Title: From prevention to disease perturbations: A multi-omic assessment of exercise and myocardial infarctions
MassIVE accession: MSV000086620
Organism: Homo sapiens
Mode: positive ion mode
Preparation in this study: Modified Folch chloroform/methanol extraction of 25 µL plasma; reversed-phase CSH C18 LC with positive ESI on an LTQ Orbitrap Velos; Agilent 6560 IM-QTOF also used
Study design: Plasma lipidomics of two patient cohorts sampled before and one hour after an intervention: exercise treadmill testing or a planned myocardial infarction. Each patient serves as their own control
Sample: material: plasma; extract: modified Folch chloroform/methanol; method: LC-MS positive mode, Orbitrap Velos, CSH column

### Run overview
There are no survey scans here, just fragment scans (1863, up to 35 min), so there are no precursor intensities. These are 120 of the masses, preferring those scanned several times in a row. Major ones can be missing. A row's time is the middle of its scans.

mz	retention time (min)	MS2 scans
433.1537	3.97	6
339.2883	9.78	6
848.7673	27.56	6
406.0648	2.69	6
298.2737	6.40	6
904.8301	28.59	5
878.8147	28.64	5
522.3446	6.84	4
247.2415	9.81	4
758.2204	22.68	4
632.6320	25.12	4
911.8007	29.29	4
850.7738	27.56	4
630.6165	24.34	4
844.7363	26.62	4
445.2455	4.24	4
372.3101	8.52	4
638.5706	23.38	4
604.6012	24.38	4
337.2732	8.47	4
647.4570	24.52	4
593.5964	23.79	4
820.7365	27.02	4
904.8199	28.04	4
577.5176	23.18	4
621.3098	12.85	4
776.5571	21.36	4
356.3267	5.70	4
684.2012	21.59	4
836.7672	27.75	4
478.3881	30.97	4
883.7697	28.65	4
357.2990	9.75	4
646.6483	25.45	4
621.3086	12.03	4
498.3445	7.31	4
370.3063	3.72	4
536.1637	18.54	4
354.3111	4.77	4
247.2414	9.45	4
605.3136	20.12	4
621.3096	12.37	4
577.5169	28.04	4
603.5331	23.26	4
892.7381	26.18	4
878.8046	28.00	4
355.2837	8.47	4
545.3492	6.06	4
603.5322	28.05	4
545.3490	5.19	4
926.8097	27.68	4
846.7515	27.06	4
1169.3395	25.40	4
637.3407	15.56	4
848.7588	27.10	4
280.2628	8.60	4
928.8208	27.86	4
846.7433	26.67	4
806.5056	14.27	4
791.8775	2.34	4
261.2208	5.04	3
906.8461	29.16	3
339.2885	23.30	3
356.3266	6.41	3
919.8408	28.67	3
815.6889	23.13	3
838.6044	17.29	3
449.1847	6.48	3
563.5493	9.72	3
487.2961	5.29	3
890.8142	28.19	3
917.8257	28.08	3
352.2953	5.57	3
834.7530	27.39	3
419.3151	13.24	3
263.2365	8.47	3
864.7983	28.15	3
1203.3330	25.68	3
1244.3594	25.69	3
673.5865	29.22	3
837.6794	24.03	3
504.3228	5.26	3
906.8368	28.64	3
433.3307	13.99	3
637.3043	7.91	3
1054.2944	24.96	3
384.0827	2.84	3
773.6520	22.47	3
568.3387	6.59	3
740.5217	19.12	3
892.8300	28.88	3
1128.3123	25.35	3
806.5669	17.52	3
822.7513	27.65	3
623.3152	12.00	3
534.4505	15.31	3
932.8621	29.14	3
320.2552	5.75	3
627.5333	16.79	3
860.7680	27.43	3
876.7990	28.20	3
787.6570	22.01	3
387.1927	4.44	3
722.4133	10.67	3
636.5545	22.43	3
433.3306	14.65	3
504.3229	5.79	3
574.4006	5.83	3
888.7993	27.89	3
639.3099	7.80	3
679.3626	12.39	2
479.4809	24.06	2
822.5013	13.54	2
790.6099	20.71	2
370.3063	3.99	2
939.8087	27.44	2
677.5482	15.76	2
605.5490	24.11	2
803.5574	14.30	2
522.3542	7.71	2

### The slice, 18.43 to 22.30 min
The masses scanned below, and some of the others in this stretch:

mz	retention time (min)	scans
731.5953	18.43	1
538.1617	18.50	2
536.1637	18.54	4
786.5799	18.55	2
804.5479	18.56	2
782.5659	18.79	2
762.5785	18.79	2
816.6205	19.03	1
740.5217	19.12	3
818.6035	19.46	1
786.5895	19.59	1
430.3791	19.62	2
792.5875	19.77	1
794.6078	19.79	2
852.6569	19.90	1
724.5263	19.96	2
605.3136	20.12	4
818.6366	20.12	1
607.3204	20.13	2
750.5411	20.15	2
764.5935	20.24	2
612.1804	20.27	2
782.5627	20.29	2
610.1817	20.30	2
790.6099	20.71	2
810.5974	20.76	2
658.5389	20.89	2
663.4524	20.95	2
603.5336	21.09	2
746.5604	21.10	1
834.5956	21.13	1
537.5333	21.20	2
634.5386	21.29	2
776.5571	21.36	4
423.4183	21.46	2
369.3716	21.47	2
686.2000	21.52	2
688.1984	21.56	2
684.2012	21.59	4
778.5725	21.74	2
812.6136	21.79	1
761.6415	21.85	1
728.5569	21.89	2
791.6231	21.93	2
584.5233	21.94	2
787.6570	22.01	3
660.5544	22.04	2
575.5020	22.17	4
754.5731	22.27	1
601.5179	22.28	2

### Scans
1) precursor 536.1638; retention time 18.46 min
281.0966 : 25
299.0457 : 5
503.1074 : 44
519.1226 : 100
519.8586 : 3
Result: Reads as siloxane background ion. This scan alone may not settle the call. Confidence 0.93.

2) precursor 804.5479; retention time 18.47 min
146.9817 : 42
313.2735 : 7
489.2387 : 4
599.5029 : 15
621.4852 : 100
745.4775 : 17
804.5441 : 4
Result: Likely formula C44H80NO8P ([M+Na]+, ion C44H80NNaO8P+). Confidence 0.95. Likely class: Glycerophospholipids.
Fragment ions: m/z 804.5441 C44H80NNaO8P+ precursor; m/z 745.4775 C41H71NaO8P+; m/z 489.2387 C25H39NaO6P+; m/z 313.2735 C19H37O3+; m/z 146.9817 C2H5NaO4P+

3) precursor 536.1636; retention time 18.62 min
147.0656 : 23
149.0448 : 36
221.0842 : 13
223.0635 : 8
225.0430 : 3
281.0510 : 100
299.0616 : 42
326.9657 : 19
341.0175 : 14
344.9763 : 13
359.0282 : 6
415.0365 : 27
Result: Small ions: 149.0448 C5H9O5+, 147.0656 C6H11O4+. Formula: undetermined. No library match.

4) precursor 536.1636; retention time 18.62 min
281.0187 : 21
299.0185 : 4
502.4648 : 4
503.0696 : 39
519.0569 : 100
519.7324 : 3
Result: Reads as siloxane background ion. This scan alone may not settle the call. Confidence 0.93.

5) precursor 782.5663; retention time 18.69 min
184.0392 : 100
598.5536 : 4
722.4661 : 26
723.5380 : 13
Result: Probably PC 36:4, C44H80NO8P, as [M+H]+. Confidence 0.80.
Fragment ions: m/z 184.0392 C11H6NO2+

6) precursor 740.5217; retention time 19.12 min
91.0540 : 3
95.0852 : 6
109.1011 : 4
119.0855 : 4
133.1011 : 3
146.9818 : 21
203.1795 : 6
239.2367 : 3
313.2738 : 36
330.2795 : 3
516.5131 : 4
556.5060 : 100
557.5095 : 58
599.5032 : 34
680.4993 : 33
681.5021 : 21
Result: Likely formula C41H74NO8P ([M+H]+, ion C41H75NO8P+). Confidence 0.99. Likely class: Glycerophospholipids.
Fragment ions: m/z 680.4993 C39H71NO6P+; m/z 599.5032 C39H67O4+; m/z 313.2738 C19H37O3+; m/z 203.1795 C15H23+; m/z 119.0855 C9H11+; m/z 95.0852 C7H11+

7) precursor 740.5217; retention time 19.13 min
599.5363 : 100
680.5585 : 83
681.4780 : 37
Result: Composition C41H75NO8P+; not identified further. This scan alone may not settle the call.

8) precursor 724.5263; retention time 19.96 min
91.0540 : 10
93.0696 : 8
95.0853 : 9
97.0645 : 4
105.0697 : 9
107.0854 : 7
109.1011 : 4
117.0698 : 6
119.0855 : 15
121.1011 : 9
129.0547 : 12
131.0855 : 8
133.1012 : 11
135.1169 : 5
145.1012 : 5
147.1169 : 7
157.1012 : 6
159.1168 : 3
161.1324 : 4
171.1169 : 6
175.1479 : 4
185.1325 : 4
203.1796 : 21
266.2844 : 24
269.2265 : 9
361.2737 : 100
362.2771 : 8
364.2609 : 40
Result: Composition C41H75NO7P+; not identified further. Confidence 1.00. Likely class: Glycerophospholipids.
Fragment ions: m/z 364.2609 C18H39NO4P+; m/z 361.2737 C23H37O3+; m/z 269.2265 C20H29+; m/z 266.2844 C18H36N+; m/z 203.1796 C15H23+; m/z 171.1169 C13H15+; m/z 161.1324 C12H17+; m/z 157.1012 C12H13+; m/z 147.1169 C11H15+; m/z 145.1012 C11H13+; m/z 135.1169 C10H15+; m/z 133.1012 C10H13+; m/z 131.0855 C10H11+; m/z 129.0547 C6H9O3+; m/z 121.1011 C9H13+; m/z 119.0855 C9H11+; m/z 117.0698 C9H9+; m/z 109.1011 C8H13+; m/z 107.0854 C8H11+; m/z 105.0697 C8H9+; m/z 95.0853 C7H11+; m/z 93.0696 C7H9+; m/z 91.0540 C7H7+

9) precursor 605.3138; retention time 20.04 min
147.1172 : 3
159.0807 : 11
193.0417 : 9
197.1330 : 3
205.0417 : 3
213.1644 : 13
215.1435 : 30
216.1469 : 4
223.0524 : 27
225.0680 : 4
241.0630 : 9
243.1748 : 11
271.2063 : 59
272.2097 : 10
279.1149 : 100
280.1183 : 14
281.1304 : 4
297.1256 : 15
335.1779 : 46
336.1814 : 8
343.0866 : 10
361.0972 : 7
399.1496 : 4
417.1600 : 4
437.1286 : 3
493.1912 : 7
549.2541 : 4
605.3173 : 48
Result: Formula C33H50O6P2, ion [M+H]+. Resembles Bis (2,4-di-tert-butylphenyl) pentaerythritol diphosphite (O1CC2(COP1Oc1ccc(C(C)(C)C)cc1C(C)(C)C)COP(Oc1ccc(C(C)(C)C)cc1C(C)(C)C)OC2) but not peak for peak; possibly an isomer.
Fragment ions: m/z 605.3173 C33H51O6P2+ precursor; m/z 335.1779 C19H28O3P+; m/z 279.1149 C15H20O3P+; m/z 271.2063 C19H27O+; m/z 243.1748 C17H23O+; m/z 223.0524 C11H12O3P+; m/z 215.1435 C15H19O+; m/z 213.1644 C16H21+; m/z 159.0807 C11H11O+

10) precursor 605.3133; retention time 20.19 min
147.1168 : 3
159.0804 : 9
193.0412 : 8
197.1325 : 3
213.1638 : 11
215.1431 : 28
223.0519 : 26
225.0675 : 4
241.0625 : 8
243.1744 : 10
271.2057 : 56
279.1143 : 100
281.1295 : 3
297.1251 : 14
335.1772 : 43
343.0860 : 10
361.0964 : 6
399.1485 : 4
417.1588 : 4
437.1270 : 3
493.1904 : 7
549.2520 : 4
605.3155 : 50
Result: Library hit: Bis (2,4-di-tert-butylphenyl) pentaerythritol diphosphite; C33H50O6P2; [M+H]+; CC(C)(C)c1ccc(OP2OCC3(CO2)COP(Oc2ccc(C(C)(C)C)cc2C(C)(C)C)OC3)c(C(C)(C)C)c1.
Fragment ions: m/z 605.3155 C33H51O6P2+ precursor; m/z 335.1772 C19H28O3P+; m/z 279.1143 C15H20O3P+; m/z 271.2057 C19H27O+; m/z 243.1744 C17H23O+; m/z 223.0519 C11H12O3P+; m/z 215.1431 C15H19O+; m/z 213.1638 C16H21+; m/z 159.0804 C11H11O+

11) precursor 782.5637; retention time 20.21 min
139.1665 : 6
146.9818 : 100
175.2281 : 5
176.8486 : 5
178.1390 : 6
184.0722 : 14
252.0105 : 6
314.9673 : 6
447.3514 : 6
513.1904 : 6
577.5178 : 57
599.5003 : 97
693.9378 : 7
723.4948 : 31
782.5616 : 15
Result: [M+Na]+ of PC 34:1, C42H82NO8P. Confidence 0.95.
Fragment ions: m/z 782.5616 C42H82NNaO8P+ precursor; m/z 723.4948 C39H73NaO8P+; m/z 599.5003 C37H68NaO4+; m/z 146.9818 C2H5NaO4P+

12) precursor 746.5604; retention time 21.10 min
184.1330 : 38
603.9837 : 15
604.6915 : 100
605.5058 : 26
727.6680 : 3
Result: Ion formula probably C41H79NO8P+. What was isolated is the M+2 isotope of that ion.

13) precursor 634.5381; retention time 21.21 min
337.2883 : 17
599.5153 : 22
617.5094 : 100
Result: Reads as inorganic or metal-containing ion. Confidence 0.65.

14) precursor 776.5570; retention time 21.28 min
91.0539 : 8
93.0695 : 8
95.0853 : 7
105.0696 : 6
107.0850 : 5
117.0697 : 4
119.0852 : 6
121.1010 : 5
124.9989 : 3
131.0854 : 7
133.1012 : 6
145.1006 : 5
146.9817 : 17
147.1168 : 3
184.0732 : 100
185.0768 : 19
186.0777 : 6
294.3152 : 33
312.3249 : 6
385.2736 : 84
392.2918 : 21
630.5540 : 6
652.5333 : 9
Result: Composition C45H79NO7P+; not identified further. Confidence 1.00. Likely class: Glycerophospholipids.
Fragment ions: m/z 392.2918 C20H43NO4P+; m/z 385.2736 C25H37O3+; m/z 312.3249 C20H42NO+; m/z 294.3152 C20H40N+; m/z 184.0732 C5H15NO4P+; m/z 145.1006 C11H13+; m/z 133.1012 C10H13+; m/z 131.0854 C10H11+; m/z 121.1010 C9H13+; m/z 119.0852 C9H11+; m/z 107.0850 C8H11+; m/z 105.0696 C8H9+; m/z 95.0853 C7H11+; m/z 93.0695 C7H9+; m/z 91.0539 C7H7+

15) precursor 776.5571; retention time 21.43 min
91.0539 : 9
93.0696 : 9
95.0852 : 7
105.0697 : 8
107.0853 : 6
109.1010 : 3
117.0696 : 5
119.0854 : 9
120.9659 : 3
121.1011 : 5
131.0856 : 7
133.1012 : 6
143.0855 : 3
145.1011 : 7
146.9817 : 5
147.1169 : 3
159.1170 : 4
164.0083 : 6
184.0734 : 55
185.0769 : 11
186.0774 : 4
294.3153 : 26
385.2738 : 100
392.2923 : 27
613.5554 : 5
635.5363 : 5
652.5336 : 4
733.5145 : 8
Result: Composition C45H79NO7P+; not identified further. Confidence 1.00. Likely class: Glycerophospholipids.
Fragment ions: m/z 733.5145 C43H74O7P+; m/z 613.5554 C41H73O3+; m/z 392.2923 C20H43NO4P+; m/z 385.2738 C25H37O3+; m/z 294.3153 C20H40N+; m/z 184.0734 C5H15NO4P+; m/z 145.1011 C11H13+; m/z 133.1012 C10H13+; m/z 131.0856 C10H11+; m/z 121.1011 C9H13+; m/z 119.0854 C9H11+; m/z 117.0696 C9H9+; m/z 107.0853 C8H11+; m/z 105.0697 C8H9+; m/z 95.0852 C7H11+; m/z 93.0696 C7H9+; m/z 91.0539 C7H7+

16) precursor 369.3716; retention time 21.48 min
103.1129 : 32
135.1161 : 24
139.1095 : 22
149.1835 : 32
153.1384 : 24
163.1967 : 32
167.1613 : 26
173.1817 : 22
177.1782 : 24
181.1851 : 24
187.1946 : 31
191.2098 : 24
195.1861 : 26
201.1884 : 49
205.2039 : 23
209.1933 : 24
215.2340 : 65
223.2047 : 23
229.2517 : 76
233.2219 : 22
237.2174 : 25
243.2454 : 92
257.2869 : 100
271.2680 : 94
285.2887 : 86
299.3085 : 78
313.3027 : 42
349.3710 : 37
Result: Ion formula probably C24H49O2+. Much of the strong signal is not assigned to this ion.

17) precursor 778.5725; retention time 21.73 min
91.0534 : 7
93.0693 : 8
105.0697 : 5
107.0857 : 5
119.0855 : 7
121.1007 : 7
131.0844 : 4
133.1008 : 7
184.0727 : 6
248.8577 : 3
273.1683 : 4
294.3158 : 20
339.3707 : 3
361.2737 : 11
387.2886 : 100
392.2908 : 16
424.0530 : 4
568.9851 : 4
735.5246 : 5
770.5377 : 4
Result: Composition C45H81NO7P+; not identified further. Confidence 1.00. Likely class: Glycerophospholipids.
Fragment ions: m/z 392.2908 C24H40O4+•; m/z 387.2886 C25H39O3+; m/z 361.2737 C23H37O3+; m/z 294.3158 C20H40N+; m/z 184.0727 C5H15NO4P+; m/z 133.1008 C10H13+; m/z 121.1007 C9H13+; m/z 119.0855 C9H11+; m/z 107.0857 C8H11+; m/z 105.0697 C8H9+; m/z 93.0693 C7H9+; m/z 91.0534 C7H7+

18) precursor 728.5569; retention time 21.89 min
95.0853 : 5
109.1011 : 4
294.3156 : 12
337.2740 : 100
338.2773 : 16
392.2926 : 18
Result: Composition C41H79NO7P+; not identified further. Confidence 1.00. Likely class: Glycerophospholipids.
Fragment ions: m/z 392.2926 C20H43NO4P+; m/z 337.2740 C21H37O3+; m/z 294.3156 C20H40N+; m/z 95.0853 C7H11+

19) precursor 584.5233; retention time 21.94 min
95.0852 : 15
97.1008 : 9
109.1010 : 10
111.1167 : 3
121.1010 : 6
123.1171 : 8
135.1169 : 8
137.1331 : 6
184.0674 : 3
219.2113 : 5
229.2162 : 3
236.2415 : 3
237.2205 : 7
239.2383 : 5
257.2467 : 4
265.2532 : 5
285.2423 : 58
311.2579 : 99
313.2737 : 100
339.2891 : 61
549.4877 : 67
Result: Level 3: DG 32:1 | C35H66O5 | [M+NH4]+.
Fragment ions: m/z 549.4877 C35H65O4+; m/z 339.2891 C21H39O3+; m/z 313.2737 C19H37O3+; m/z 311.2579 C19H35O3+; m/z 285.2423 C17H33O3+; m/z 265.2532 C18H33O+; m/z 237.2205 C16H29O+; m/z 219.2113 C16H27+; m/z 137.1331 C10H17+; m/z 135.1169 C10H15+; m/z 123.1171 C9H15+; m/z 121.1010 C9H13+; m/z 109.1010 C8H13+; m/z 97.1008 C7H13+; m/z 95.0852 C7H11+

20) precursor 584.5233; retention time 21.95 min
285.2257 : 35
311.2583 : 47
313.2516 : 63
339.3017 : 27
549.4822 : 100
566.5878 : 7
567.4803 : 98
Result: Composition C35H70NO5+; not identified further.

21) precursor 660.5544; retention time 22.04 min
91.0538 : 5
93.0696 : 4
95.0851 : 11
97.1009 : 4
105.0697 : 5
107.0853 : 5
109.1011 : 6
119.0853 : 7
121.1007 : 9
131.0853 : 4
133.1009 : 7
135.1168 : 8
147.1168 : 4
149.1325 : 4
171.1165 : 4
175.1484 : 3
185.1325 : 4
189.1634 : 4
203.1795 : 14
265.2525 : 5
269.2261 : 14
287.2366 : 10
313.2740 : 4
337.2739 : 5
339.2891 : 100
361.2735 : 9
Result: Ion formula probably C41H74NO5+.
Fragment ions: m/z 361.2735 C23H37O3+; m/z 339.2891 C21H39O3+; m/z 337.2739 C21H37O3+; m/z 313.2740 C19H37O3+; m/z 287.2366 C20H31O+; m/z 269.2261 C20H29+; m/z 265.2525 C18H33O+; m/z 203.1795 C15H23+; m/z 171.1165 C13H15+; m/z 135.1168 C10H15+; m/z 133.1009 C10H13+; m/z 131.0853 C10H11+; m/z 121.1007 C9H13+; m/z 119.0853 C9H11+; m/z 109.1011 C8H13+; m/z 107.0853 C8H11+; m/z 105.0697 C8H9+; m/z 97.1009 C7H13+; m/z 95.0851 C7H11+; m/z 93.0696 C7H9+; m/z 91.0538 C7H7+

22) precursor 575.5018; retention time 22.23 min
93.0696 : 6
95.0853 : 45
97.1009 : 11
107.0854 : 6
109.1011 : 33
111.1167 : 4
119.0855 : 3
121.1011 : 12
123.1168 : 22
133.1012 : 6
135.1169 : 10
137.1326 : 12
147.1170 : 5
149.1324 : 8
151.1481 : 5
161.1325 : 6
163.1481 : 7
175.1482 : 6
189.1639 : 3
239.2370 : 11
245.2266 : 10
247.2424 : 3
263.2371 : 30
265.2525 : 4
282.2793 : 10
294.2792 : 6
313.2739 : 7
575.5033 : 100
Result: Composition C37H67O4+; not identified further. Confidence 0.99. Likely class: Glycerolipids.
Fragment ions: m/z 575.5033 C37H67O4+ precursor; m/z 313.2739 C19H37O3+; m/z 265.2525 C18H33O+; m/z 263.2371 C18H31O+; m/z 247.2424 C18H31+; m/z 245.2266 C18H29+; m/z 239.2370 C16H31O+; m/z 189.1639 C14H21+; m/z 175.1482 C13H19+; m/z 163.1481 C12H19+; m/z 161.1325 C12H17+; m/z 151.1481 C11H19+; m/z 149.1324 C11H17+; m/z 147.1170 C11H15+; m/z 137.1326 C10H17+; m/z 135.1169 C10H15+; m/z 133.1012 C10H13+; m/z 123.1168 C9H15+; m/z 121.1011 C9H13+; m/z 119.0855 C9H11+; m/z 111.1167 C8H15+; m/z 109.1011 C8H13+; m/z 107.0854 C8H11+; m/z 97.1009 C7H13+; m/z 95.0853 C7H11+; m/z 93.0696 C7H9+

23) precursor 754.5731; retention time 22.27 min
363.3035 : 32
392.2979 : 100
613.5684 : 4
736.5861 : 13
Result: Composition C43H81NO7P+; not identified further. This scan alone may not settle the call.

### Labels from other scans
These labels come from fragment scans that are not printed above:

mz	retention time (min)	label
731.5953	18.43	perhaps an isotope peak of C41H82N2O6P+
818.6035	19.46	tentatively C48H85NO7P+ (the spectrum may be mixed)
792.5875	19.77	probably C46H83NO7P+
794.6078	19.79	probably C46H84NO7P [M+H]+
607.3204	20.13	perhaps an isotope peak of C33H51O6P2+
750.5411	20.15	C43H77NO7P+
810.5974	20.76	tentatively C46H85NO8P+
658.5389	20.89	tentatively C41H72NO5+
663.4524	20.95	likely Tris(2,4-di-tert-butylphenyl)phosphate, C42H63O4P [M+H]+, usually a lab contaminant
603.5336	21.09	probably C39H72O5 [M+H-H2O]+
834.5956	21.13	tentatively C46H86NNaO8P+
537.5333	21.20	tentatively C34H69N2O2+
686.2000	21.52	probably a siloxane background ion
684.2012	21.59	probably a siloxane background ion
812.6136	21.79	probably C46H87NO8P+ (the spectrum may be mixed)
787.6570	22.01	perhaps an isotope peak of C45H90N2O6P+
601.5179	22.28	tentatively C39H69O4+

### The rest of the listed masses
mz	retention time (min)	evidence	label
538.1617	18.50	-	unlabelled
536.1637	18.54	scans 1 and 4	probably a siloxane background ion
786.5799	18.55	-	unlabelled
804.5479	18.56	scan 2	probably C44H80NO8P [M+Na]+
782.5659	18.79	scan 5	likely PC 36:4, C44H80NO8P [M+H]+
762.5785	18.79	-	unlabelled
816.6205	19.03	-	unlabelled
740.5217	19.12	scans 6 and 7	probably C41H74NO8P [M+H]+
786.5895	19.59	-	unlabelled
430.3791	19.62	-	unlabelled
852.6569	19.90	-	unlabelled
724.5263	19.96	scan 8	C41H75NO7P+
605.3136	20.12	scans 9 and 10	putatively Bis (2,4-di-tert-butylphenyl) pentaerythritol diphosphite, C33H50O6P2 [M+H]+, usually a lab contaminant
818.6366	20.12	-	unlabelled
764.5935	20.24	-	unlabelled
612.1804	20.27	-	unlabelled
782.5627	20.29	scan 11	PC 34:1, C42H82NO8P [M+Na]+
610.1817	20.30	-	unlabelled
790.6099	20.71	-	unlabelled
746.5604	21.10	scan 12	perhaps an isotope peak of C41H79NO8P+
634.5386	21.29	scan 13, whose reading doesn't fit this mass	unlabelled
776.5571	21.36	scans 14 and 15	C45H79NO7P+
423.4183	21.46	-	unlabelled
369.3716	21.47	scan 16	tentatively C24H49O2+ (the spectrum may be mixed)
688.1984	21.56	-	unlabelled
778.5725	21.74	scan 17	C45H81NO7P+
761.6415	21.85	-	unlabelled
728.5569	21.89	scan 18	C41H79NO7P+
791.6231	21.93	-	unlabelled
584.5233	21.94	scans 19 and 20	DG 32:1, C35H66O5 [M+NH4]+
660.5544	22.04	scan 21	tentatively C41H74NO5+
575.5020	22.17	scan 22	C37H67O4+
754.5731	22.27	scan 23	probably C43H81NO7P+